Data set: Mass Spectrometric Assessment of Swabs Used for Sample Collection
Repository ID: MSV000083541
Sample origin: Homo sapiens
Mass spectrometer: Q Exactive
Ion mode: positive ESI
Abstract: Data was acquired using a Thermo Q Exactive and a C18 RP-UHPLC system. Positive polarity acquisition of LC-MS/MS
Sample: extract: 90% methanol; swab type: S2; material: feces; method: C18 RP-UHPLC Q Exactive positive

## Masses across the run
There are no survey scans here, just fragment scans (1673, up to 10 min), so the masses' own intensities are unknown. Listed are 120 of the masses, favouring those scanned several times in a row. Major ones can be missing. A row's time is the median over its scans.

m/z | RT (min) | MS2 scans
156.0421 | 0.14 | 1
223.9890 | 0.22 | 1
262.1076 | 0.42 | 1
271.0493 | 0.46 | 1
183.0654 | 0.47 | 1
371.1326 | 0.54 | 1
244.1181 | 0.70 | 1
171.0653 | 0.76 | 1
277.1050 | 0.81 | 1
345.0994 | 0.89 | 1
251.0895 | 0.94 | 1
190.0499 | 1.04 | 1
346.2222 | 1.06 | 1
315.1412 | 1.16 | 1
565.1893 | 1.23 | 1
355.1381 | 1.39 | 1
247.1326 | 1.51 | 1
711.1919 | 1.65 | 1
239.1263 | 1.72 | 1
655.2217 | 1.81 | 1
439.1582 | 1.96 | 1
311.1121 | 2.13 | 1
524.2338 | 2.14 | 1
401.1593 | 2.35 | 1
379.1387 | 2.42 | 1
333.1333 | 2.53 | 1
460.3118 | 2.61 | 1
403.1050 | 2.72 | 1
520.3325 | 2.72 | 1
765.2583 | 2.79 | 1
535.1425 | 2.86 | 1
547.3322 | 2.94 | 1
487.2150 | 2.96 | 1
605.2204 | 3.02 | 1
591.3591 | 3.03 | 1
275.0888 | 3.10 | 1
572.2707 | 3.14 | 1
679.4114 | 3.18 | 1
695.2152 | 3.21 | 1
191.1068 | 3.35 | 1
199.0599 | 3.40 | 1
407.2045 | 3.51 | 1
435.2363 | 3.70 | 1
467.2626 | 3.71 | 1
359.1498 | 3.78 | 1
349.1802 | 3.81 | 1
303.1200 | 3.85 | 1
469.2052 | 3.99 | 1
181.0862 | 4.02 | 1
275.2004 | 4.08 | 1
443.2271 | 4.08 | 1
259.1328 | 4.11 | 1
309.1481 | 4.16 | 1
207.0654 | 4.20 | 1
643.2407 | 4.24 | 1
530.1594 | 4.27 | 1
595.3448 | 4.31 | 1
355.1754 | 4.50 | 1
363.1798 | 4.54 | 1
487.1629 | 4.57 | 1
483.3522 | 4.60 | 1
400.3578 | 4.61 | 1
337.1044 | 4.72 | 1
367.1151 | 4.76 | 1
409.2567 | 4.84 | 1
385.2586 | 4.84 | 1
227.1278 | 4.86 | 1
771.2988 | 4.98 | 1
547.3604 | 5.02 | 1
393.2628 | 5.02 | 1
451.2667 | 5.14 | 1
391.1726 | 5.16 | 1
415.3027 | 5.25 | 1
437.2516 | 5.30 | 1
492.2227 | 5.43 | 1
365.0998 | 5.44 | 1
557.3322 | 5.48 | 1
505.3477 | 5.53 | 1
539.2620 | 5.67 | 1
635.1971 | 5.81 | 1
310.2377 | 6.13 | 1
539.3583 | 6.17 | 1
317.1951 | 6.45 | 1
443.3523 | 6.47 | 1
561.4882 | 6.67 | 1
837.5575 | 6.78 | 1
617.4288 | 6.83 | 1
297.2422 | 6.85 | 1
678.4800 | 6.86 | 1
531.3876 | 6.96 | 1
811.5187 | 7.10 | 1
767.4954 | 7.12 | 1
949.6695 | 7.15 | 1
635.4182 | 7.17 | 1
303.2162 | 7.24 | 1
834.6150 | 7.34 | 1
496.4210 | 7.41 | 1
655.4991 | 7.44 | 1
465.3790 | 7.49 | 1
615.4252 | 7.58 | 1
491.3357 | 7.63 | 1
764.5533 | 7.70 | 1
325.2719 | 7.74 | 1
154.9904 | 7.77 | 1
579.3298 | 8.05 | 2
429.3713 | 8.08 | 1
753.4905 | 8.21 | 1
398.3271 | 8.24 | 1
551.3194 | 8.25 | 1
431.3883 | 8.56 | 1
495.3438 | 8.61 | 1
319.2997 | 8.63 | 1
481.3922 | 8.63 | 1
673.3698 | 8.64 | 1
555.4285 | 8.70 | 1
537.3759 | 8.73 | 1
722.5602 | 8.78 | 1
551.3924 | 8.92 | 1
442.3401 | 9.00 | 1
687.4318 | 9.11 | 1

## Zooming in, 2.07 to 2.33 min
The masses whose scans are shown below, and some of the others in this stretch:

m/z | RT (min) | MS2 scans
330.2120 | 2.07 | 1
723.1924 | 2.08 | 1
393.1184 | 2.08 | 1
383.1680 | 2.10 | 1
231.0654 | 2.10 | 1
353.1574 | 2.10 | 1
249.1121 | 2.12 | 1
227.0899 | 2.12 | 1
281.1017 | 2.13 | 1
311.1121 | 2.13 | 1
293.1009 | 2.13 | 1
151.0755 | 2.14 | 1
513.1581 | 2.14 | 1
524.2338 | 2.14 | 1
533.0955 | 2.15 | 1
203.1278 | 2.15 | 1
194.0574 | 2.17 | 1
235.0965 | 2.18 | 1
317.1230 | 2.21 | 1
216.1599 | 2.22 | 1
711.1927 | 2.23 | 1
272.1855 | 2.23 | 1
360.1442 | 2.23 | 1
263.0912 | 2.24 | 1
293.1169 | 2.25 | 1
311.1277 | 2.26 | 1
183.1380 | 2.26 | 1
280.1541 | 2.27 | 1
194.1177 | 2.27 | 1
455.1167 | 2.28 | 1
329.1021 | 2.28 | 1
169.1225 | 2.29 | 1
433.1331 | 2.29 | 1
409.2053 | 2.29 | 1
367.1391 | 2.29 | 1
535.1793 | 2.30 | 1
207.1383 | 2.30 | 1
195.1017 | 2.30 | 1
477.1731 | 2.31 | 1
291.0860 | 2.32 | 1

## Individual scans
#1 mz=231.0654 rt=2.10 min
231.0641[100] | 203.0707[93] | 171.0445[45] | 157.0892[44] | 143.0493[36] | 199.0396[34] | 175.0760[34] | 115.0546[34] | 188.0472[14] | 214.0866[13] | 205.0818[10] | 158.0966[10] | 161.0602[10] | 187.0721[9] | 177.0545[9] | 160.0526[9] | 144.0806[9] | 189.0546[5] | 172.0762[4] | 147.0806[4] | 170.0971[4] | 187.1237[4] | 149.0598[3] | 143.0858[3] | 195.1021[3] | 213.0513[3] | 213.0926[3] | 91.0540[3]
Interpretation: Ion formula C13H11O4+; adduct and structure open. (p = 1.00).
Peak formulas, by exact mass: 115.0546 C9H7+; 143.0493 C10H7O+; 147.0806 C10H11O+; 161.0602 C10H9O2+; 171.0445 C11H7O2+; 175.0760 C11H11O2+; 177.0545 C10H9O3+; 188.0472 C11H8O3+•; 189.0546 C11H9O3+; 199.0396 C12H7O3+; 203.0707 C12H11O3+; 231.0641 C13H11O4+ (precursor)

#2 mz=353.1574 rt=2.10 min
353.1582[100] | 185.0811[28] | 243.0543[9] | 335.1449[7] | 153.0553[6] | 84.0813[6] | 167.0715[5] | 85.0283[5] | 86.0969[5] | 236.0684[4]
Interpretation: Small ions: 153.0553 C8H9O3+, 86.0969 C5H12N+, 85.0283 C4H5O2+, 84.0813 C5H10N+. Often a marker: 86.0969 (leucine or isoleucine immonium), 84.0813 (lysine or pipecolate immonium); isomers are possible.

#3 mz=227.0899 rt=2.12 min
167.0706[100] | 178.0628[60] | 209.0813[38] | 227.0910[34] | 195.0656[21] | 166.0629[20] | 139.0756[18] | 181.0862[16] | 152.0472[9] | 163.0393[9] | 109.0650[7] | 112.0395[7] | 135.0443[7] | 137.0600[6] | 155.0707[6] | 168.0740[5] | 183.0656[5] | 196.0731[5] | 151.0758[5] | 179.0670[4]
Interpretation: Ion C11H15O5+, likely [M+H]+ of C11H14O5; structure open. (p = 0.82).
Peak formulas, by exact mass: 109.0650 C7H9O+; 135.0443 C8H7O2+; 137.0600 C8H9O2+; 139.0756 C8H11O2+; 151.0758 C9H11O2+; 155.0707 C8H11O3+; 163.0393 C9H7O3+; 166.0629 C9H10O3+•; 167.0706 C9H11O3+; 178.0628 C10H10O3+•; 181.0862 C10H13O3+; 183.0656 C9H11O4+; 195.0656 C10H11O4+; 209.0813 C11H13O4+; 227.0910 C11H15O5+ (precursor)

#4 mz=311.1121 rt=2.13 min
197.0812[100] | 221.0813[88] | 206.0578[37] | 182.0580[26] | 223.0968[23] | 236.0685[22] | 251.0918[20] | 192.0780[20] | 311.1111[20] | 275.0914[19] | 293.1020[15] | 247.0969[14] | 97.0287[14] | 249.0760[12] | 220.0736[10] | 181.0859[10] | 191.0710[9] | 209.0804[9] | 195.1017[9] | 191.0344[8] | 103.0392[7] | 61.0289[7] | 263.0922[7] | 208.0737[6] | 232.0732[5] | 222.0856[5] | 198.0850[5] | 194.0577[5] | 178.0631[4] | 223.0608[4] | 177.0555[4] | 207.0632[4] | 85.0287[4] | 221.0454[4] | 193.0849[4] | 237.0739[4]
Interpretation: Ion formula C15H19O7+; adduct and structure open. (p = 0.99).
Peak formulas, by exact mass: 61.0289 C2H5O2+; 85.0287 C4H5O2+; 97.0287 C5H5O2+; 103.0392 C4H7O3+; 177.0555 C10H9O3+; 181.0859 C10H13O3+; 182.0580 C9H10O4+•; 191.0344 C10H7O4+; 191.0710 C11H11O3+; 192.0780 C11H12O3+•; 195.1017 C11H15O3+; 197.0812 C10H13O4+; 206.0578 C11H10O4+•; 209.0804 C11H13O4+; 221.0813 C12H13O4+; 223.0608 C11H11O5+; 223.0968 C12H15O4+; 236.0685 C12H12O5+•; 247.0969 C14H15O4+; 249.0760 C13H13O5+; 251.0918 C13H15O5+; 263.0922 C14H15O5+; 275.0914 C15H15O5+; 293.1020 C15H17O6+; 311.1111 C15H19O7+ (precursor)

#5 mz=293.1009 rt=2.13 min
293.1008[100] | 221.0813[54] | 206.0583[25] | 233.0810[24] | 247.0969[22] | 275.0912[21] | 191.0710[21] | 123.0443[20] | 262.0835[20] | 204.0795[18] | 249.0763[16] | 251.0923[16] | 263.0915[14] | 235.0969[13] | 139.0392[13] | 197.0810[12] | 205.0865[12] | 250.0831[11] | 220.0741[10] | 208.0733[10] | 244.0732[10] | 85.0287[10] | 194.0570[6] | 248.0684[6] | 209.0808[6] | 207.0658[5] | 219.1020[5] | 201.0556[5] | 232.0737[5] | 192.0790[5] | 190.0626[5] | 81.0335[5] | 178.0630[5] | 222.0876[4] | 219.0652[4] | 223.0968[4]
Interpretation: Best ion formula, uncertain: C15H17O6+. This ion alone may not settle the call. (p = 0.61).
Peak formulas, by exact mass: 81.0335 C5H5O+; 85.0287 C4H5O2+; 123.0443 C7H7O2+; 139.0392 C7H7O3+; 191.0710 C11H11O3+; 194.0570 C10H10O4+•; 197.0810 C10H13O4+; 201.0556 C12H9O3+; 205.0865 C12H13O3+; 206.0583 C11H10O4+•; 207.0658 C11H11O4+; 208.0733 C11H12O4+•; 209.0808 C11H13O4+; 219.0652 C12H11O4+; 219.1020 C13H15O3+; 220.0741 C12H12O4+•; 221.0813 C12H13O4+; 223.0968 C12H15O4+; 233.0810 C13H13O4+; 235.0969 C13H15O4+; 244.0732 C14H12O4+•; 247.0969 C14H15O4+; 248.0684 C13H12O5+•; 249.0763 C13H13O5+; 250.0831 C13H14O5+•; 251.0923 C13H15O5+; 262.0835 C14H14O5+•; 263.0915 C14H15O5+; 275.0912 C15H15O5+; 293.1008 C15H17O6+ (precursor)

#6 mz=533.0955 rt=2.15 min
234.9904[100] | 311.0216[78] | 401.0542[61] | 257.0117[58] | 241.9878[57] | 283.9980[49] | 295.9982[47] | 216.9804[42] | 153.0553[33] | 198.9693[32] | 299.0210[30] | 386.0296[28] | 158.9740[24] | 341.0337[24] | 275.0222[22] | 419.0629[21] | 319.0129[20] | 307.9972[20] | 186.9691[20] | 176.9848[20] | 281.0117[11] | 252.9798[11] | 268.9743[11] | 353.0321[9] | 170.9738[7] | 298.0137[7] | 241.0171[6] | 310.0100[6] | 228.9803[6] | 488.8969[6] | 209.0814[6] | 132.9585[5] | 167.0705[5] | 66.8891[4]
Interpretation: Losses from the precursor: C5H8O4 to 401.0542. Small ions: 153.0553 C8H9O3+.

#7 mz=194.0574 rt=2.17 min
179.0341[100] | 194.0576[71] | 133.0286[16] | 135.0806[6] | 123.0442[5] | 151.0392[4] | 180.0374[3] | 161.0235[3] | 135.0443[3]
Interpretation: Likely calcium adduct ion: CaC4H14N2O4+. (p = 0.63)

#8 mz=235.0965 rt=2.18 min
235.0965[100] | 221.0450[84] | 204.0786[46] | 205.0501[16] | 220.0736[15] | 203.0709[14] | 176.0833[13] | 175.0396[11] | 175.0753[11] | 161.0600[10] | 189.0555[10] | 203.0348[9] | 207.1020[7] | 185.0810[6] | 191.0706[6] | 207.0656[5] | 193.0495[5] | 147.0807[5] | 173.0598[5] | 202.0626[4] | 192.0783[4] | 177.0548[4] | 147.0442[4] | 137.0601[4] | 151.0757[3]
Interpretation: Ion formula C13H15O4+; adduct and structure open. (p = 1.00).
Peak formulas, by exact mass: 137.0601 C8H9O2+; 147.0442 C9H7O2+; 147.0807 C10H11O+; 161.0600 C10H9O2+; 173.0598 C11H9O2+; 175.0396 C10H7O3+; 175.0753 C11H11O2+; 176.0833 C11H12O2+•; 177.0548 C10H9O3+; 185.0810 C9H13O4+; 189.0555 C11H9O3+; 191.0706 C11H11O3+; 193.0495 C10H9O4+; 203.0709 C12H11O3+; 204.0786 C12H12O3+•; 205.0501 C11H9O4+; 207.0656 C11H11O4+; 207.1020 C12H15O3+; 220.0736 C12H12O4+•; 235.0965 C13H15O4+ (precursor)
Chance of each structure for C13H16O5 [M+H-H2O]+: Methyl 3,4,5-trimethoxycinnamate, COC(=O)C=Cc1cc(OC)c(OC)c(OC)c1, p=15%; other, p=85%

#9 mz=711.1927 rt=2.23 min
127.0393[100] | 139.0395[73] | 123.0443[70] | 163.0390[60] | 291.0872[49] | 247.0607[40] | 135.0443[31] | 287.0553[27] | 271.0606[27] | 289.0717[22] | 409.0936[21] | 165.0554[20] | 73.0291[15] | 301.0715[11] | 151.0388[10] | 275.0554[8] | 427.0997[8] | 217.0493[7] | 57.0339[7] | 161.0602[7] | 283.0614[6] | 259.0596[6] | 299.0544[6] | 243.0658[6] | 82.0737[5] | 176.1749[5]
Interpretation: Ion C35H35O16+, likely [M+H]+ of C35H34O16; structure open. (p = 0.95). Likely class: Flavonoids.
Peak formulas, by exact mass: 57.0339 C3H5O+; 73.0291 C3H5O2+; 123.0443 C7H7O2+; 127.0393 C6H7O3+; 135.0443 C8H7O2+; 139.0395 C7H7O3+; 151.0388 C8H7O3+; 161.0602 C10H9O2+; 163.0390 C9H7O3+; 165.0554 C9H9O3+; 217.0493 C12H9O4+; 243.0658 C14H11O4+; 247.0607 C13H11O5+; 259.0596 C14H11O5+; 271.0606 C15H11O5+; 275.0554 C14H11O6+; 283.0614 C16H11O5+; 287.0553 C15H11O6+; 289.0717 C15H13O6+; 291.0872 C15H15O6+; 299.0544 C16H11O6+; 301.0715 C16H13O6+; 409.0936 C22H17O8+
Chance of each structure for C35H34O16 [M+H]+: Oc1cc(O)c2c(c1)OC(c1ccc(O)c(O)c1)C(OC1OCC(O)C(O)C1O)C2c1c(O)cc(O)c2c1OC(c1ccc(O)c(O)c1)C(O)C2 (in silico), p=16%; Oc1cc(O)c2c(c1)OC(c1ccc(O)c(O)c1)C(O)C2c1c(OC2OCC(O)C(O)C2O)cc(O)c2c1OC(c1ccc(O)c(O)c1)C(O)C2, p=6%; other, p=78%

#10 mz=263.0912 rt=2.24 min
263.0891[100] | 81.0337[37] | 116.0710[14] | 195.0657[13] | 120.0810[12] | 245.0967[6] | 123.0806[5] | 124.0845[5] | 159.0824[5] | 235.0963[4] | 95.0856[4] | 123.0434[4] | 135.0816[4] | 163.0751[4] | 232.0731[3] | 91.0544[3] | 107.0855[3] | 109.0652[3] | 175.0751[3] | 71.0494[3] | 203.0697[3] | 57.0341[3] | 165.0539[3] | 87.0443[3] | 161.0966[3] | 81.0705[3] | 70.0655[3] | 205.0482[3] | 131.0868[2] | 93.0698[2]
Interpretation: Losses from the precursor: CO to 235.0963. Small ions: 123.0806 C8H11O+, 120.0810 C8H10N+, 116.0710 C5H10NO2+, 109.0652 C7H9O+, 107.0855 C8H11+, 95.0856 C7H11+, 93.0698 C7H9+, 91.0544 C7H7+, 87.0443 C4H7O2+, 81.0705 C6H9+, 81.0337 C5H5O+, 71.0494 C4H7O+, 70.0655 C4H8N+, 57.0341 C3H5O+. Often a marker: 120.0810 (phenylalanine immonium); isomers are possible.

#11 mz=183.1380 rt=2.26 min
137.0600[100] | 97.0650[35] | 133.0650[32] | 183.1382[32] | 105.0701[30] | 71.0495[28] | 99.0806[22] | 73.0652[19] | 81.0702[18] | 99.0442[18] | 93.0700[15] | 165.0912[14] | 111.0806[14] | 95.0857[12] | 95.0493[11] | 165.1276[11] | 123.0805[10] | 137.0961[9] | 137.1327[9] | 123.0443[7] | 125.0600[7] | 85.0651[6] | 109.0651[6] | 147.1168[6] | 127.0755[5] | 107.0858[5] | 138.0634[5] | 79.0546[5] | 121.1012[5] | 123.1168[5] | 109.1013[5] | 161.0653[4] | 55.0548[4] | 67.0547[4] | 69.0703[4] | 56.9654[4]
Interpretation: Ion C11H19O2+, likely [M+H]+ of C11H18O2; structure open. (p = 0.81).
Peak formulas, by exact mass: 55.0548 C4H7+; 71.0495 C4H7O+; 73.0652 C4H9O+; 79.0546 C6H7+; 81.0702 C6H9+; 85.0651 C5H9O+; 93.0700 C7H9+; 95.0493 C6H7O+; 95.0857 C7H11+; 97.0650 C6H9O+; 99.0442 C5H7O2+; 99.0806 C6H11O+; 105.0701 C8H9+; 107.0858 C8H11+; 109.0651 C7H9O+; 109.1013 C8H13+; 111.0806 C7H11O+; 121.1012 C9H13+; 123.0805 C8H11O+; 123.1168 C9H15+; 125.0600 C7H9O2+; 127.0755 C7H11O2+; 137.0961 C9H13O+; 137.1327 C10H17+; 147.1168 C11H15+; 165.1276 C11H17O+; 183.1382 C11H19O2+ (precursor)

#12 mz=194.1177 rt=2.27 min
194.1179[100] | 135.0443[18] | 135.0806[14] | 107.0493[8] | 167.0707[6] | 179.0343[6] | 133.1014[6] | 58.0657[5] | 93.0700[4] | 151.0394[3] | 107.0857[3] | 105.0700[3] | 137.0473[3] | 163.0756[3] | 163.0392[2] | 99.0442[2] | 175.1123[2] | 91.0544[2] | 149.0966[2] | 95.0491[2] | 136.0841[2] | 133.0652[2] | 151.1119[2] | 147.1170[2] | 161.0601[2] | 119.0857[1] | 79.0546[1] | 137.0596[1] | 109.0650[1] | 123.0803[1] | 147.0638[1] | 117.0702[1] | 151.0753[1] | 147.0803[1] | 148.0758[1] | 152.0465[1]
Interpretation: Ion C11H16NO2+, likely [M+H]+ of C11H15NO2; structure open. (p = 0.85).
Peak formulas, by exact mass: 58.0657 C3H8N+; 79.0546 C6H7+; 91.0544 C7H7+; 93.0700 C7H9+; 95.0491 C6H7O+; 99.0442 C5H7O2+; 105.0700 C8H9+; 107.0493 C7H7O+; 107.0857 C8H11+; 109.0650 C7H9O+; 117.0702 C9H9+; 119.0857 C9H11+; 123.0803 C8H11O+; 133.0652 C9H9O+; 133.1014 C10H13+; 135.0443 C8H7O2+; 135.0806 C9H11O+; 137.0596 C8H9O2+; 147.0803 C10H11O+; 148.0758 C9H10NO+; 149.0966 C10H13O+; 151.0753 C9H11O2+; 151.1119 C10H15O+; 163.0756 C10H11O2+; 194.1179 C11H16NO2+ (precursor)
Chance of each structure for C11H15NO2 [M+H]+: 3,4-Methylenedioxy-N-methylamphetamine (MDMA), CNC(C)Cc1ccc2c(c1)OCO2, p=27%; other, p=73%

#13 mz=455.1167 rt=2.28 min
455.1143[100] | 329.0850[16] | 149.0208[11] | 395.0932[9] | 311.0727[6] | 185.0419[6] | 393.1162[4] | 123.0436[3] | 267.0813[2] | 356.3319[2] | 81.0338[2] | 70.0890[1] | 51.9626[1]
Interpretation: Tentatively Licoagroside B, Cc1occc(=O)c1OC1OC(COC(=O)CC(C)(O)CC(=O)O)C(O)C(O)C1O or a related isomer (C18H24O12, [M+Na]+). (p = 0.69). Likely class: Saccharolipids.
Peak formulas, by exact mass: 81.0338 C5H5O+; 123.0436 C7H7O2+; 149.0208 C6H6NaO3+; 185.0419 C6H10NaO5+; 329.0850 C12H18NaO9+; 393.1162 C17H22NaO9+; 455.1143 C18H24NaO12+ (precursor)

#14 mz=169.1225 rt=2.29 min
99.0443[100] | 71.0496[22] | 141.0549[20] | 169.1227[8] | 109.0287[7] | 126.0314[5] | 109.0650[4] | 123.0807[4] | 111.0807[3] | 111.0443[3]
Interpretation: Ion C10H17O2+, likely [M+H]+ of C10H16O2; structure open. (p = 0.86).
Peak formulas, by exact mass: 71.0496 C4H7O+; 99.0443 C5H7O2+; 109.0650 C7H9O+; 169.1227 C10H17O2+ (precursor)

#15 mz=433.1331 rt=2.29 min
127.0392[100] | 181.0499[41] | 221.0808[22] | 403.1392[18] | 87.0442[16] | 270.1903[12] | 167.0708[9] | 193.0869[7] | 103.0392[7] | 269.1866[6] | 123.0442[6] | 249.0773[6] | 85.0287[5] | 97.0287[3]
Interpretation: Elutes with scan 13, and together they fit one molecule, C18H24O12, as [M+Na]+ there and [M+H]+ here. Tentatively Licoagroside B, Cc1occc(=O)c1OC1OC(COC(=O)CC(C)(O)CC(=O)O)C(O)C(O)C1O or a related isomer (C18H24O12, [M+H]+). (p = 0.57).
Peak formulas, by exact mass: 85.0287 C4H5O2+; 87.0442 C4H7O2+; 103.0392 C4H7O3+; 123.0442 C7H7O2+; 127.0392 C6H7O3+; 167.0708 C9H11O3+; 181.0499 C9H9O4+; 193.0869 C11H13O3+; 221.0808 C12H13O4+; 249.0773 C13H13O5+
Chance of each structure for C18H24O12 [M+H]+: Licoagroside B, Cc1occc(=O)c1OC1OC(COC(=O)CC(C)(O)CC(=O)O)C(O)C(O)C1O, p=16%; other, p=84%

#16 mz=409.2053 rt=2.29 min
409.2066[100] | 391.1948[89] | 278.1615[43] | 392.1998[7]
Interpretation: Losses from the precursor: H2O to 391.1948. Candidate ion formulas, none certain: C17H30N4NaO6+, score 0.16.

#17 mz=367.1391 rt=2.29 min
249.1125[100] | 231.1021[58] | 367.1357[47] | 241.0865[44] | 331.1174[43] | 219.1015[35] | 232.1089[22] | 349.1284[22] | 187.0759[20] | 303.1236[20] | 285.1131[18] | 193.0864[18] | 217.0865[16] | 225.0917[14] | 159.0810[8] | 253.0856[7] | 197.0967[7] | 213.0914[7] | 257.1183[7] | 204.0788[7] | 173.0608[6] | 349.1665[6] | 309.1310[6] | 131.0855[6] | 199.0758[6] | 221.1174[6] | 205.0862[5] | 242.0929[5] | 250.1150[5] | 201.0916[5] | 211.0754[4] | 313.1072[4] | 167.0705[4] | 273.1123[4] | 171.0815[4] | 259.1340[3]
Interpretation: Ion C18H23O8+, likely [M+H]+ of C18H22O8; structure open. (p = 0.79).
Peak formulas, by exact mass: 131.0855 C10H11+; 159.0810 C11H11O+; 167.0705 C9H11O3+; 173.0608 C11H9O2+; 187.0759 C12H11O2+; 193.0864 C11H13O3+; 197.0967 C14H13O+; 199.0758 C13H11O2+; 201.0916 C13H13O2+; 205.0862 C12H13O3+; 213.0914 C14H13O2+; 217.0865 C13H13O3+; 219.1015 C13H15O3+; 221.1174 C13H17O3+; 225.0917 C15H13O2+; 231.1021 C14H15O3+; 232.1089 C14H16O3+•; 241.0865 C15H13O3+; 249.1125 C14H17O4+; 253.0856 C16H13O3+; 257.1183 C16H17O3+; 285.1131 C17H17O4+; 303.1236 C17H19O5+; 313.1072 C18H17O5+; 331.1174 C18H19O6+; 349.1284 C18H21O7+; 367.1357 C18H23O8+ (precursor)

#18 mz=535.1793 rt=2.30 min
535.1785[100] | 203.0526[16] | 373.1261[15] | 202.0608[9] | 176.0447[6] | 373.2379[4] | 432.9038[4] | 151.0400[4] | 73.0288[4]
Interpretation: Best ion formula, uncertain: C24H32NaO12+. (p = 0.85).
Peak formulas, by exact mass: 73.0288 C3H5O2+; 151.0400 C8H7O3+; 176.0447 C8H9NaO3+•; 202.0608 C10H11NaO3+•; 203.0526 C6H12NaO6+; 373.1261 C18H22NaO7+; 535.1785 C24H32NaO12+ (precursor)

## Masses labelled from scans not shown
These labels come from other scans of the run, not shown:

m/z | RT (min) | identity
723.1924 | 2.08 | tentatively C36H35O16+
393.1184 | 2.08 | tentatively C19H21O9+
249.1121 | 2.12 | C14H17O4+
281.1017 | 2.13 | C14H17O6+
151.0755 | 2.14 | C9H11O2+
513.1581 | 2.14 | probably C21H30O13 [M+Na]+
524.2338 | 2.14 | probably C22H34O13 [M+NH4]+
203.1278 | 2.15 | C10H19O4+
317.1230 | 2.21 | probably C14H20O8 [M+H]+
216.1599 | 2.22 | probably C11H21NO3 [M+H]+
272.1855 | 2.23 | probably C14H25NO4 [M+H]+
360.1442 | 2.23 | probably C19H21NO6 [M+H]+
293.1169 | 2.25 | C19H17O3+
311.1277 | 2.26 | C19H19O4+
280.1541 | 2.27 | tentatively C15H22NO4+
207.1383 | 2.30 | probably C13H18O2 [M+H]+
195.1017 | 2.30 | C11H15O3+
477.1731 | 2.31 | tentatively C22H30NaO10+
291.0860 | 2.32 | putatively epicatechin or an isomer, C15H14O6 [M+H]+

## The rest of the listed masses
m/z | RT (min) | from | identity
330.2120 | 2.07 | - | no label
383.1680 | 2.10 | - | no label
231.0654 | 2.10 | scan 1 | C13H11O4+
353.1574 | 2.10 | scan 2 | no label
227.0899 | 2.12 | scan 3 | probably C11H14O5 [M+H]+
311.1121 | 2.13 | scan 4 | C15H19O7+
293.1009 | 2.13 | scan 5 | tentatively C15H17O6+
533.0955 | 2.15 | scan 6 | no label
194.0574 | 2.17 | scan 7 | probably a calcium adduct ion
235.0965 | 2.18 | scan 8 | C13H15O4+
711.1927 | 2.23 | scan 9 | probably C35H34O16 [M+H]+
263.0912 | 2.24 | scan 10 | no label
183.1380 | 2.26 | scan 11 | probably C11H18O2 [M+H]+
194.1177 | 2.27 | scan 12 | probably C11H15NO2 [M+H]+
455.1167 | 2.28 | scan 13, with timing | probably [M+Na]+ of the molecule that gives 433.1331 (tentatively Licoagroside B or an isomer)
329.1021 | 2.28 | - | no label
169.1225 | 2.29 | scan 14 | probably C10H16O2 [M+H]+
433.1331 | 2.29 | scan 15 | tentatively Licoagroside B or an isomer, C18H24O12 [M+H]+
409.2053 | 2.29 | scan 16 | no label
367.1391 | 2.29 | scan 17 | probably C18H22O8 [M+H]+
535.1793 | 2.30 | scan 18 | tentatively C24H32NaO12+

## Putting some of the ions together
- At 2.29 min, 2 masses probably come from one molecule, tentatively Licoagroside B or an isomer (C18H24O12): 433.1331 [M+H]+ and 455.1167 [M+Na]+.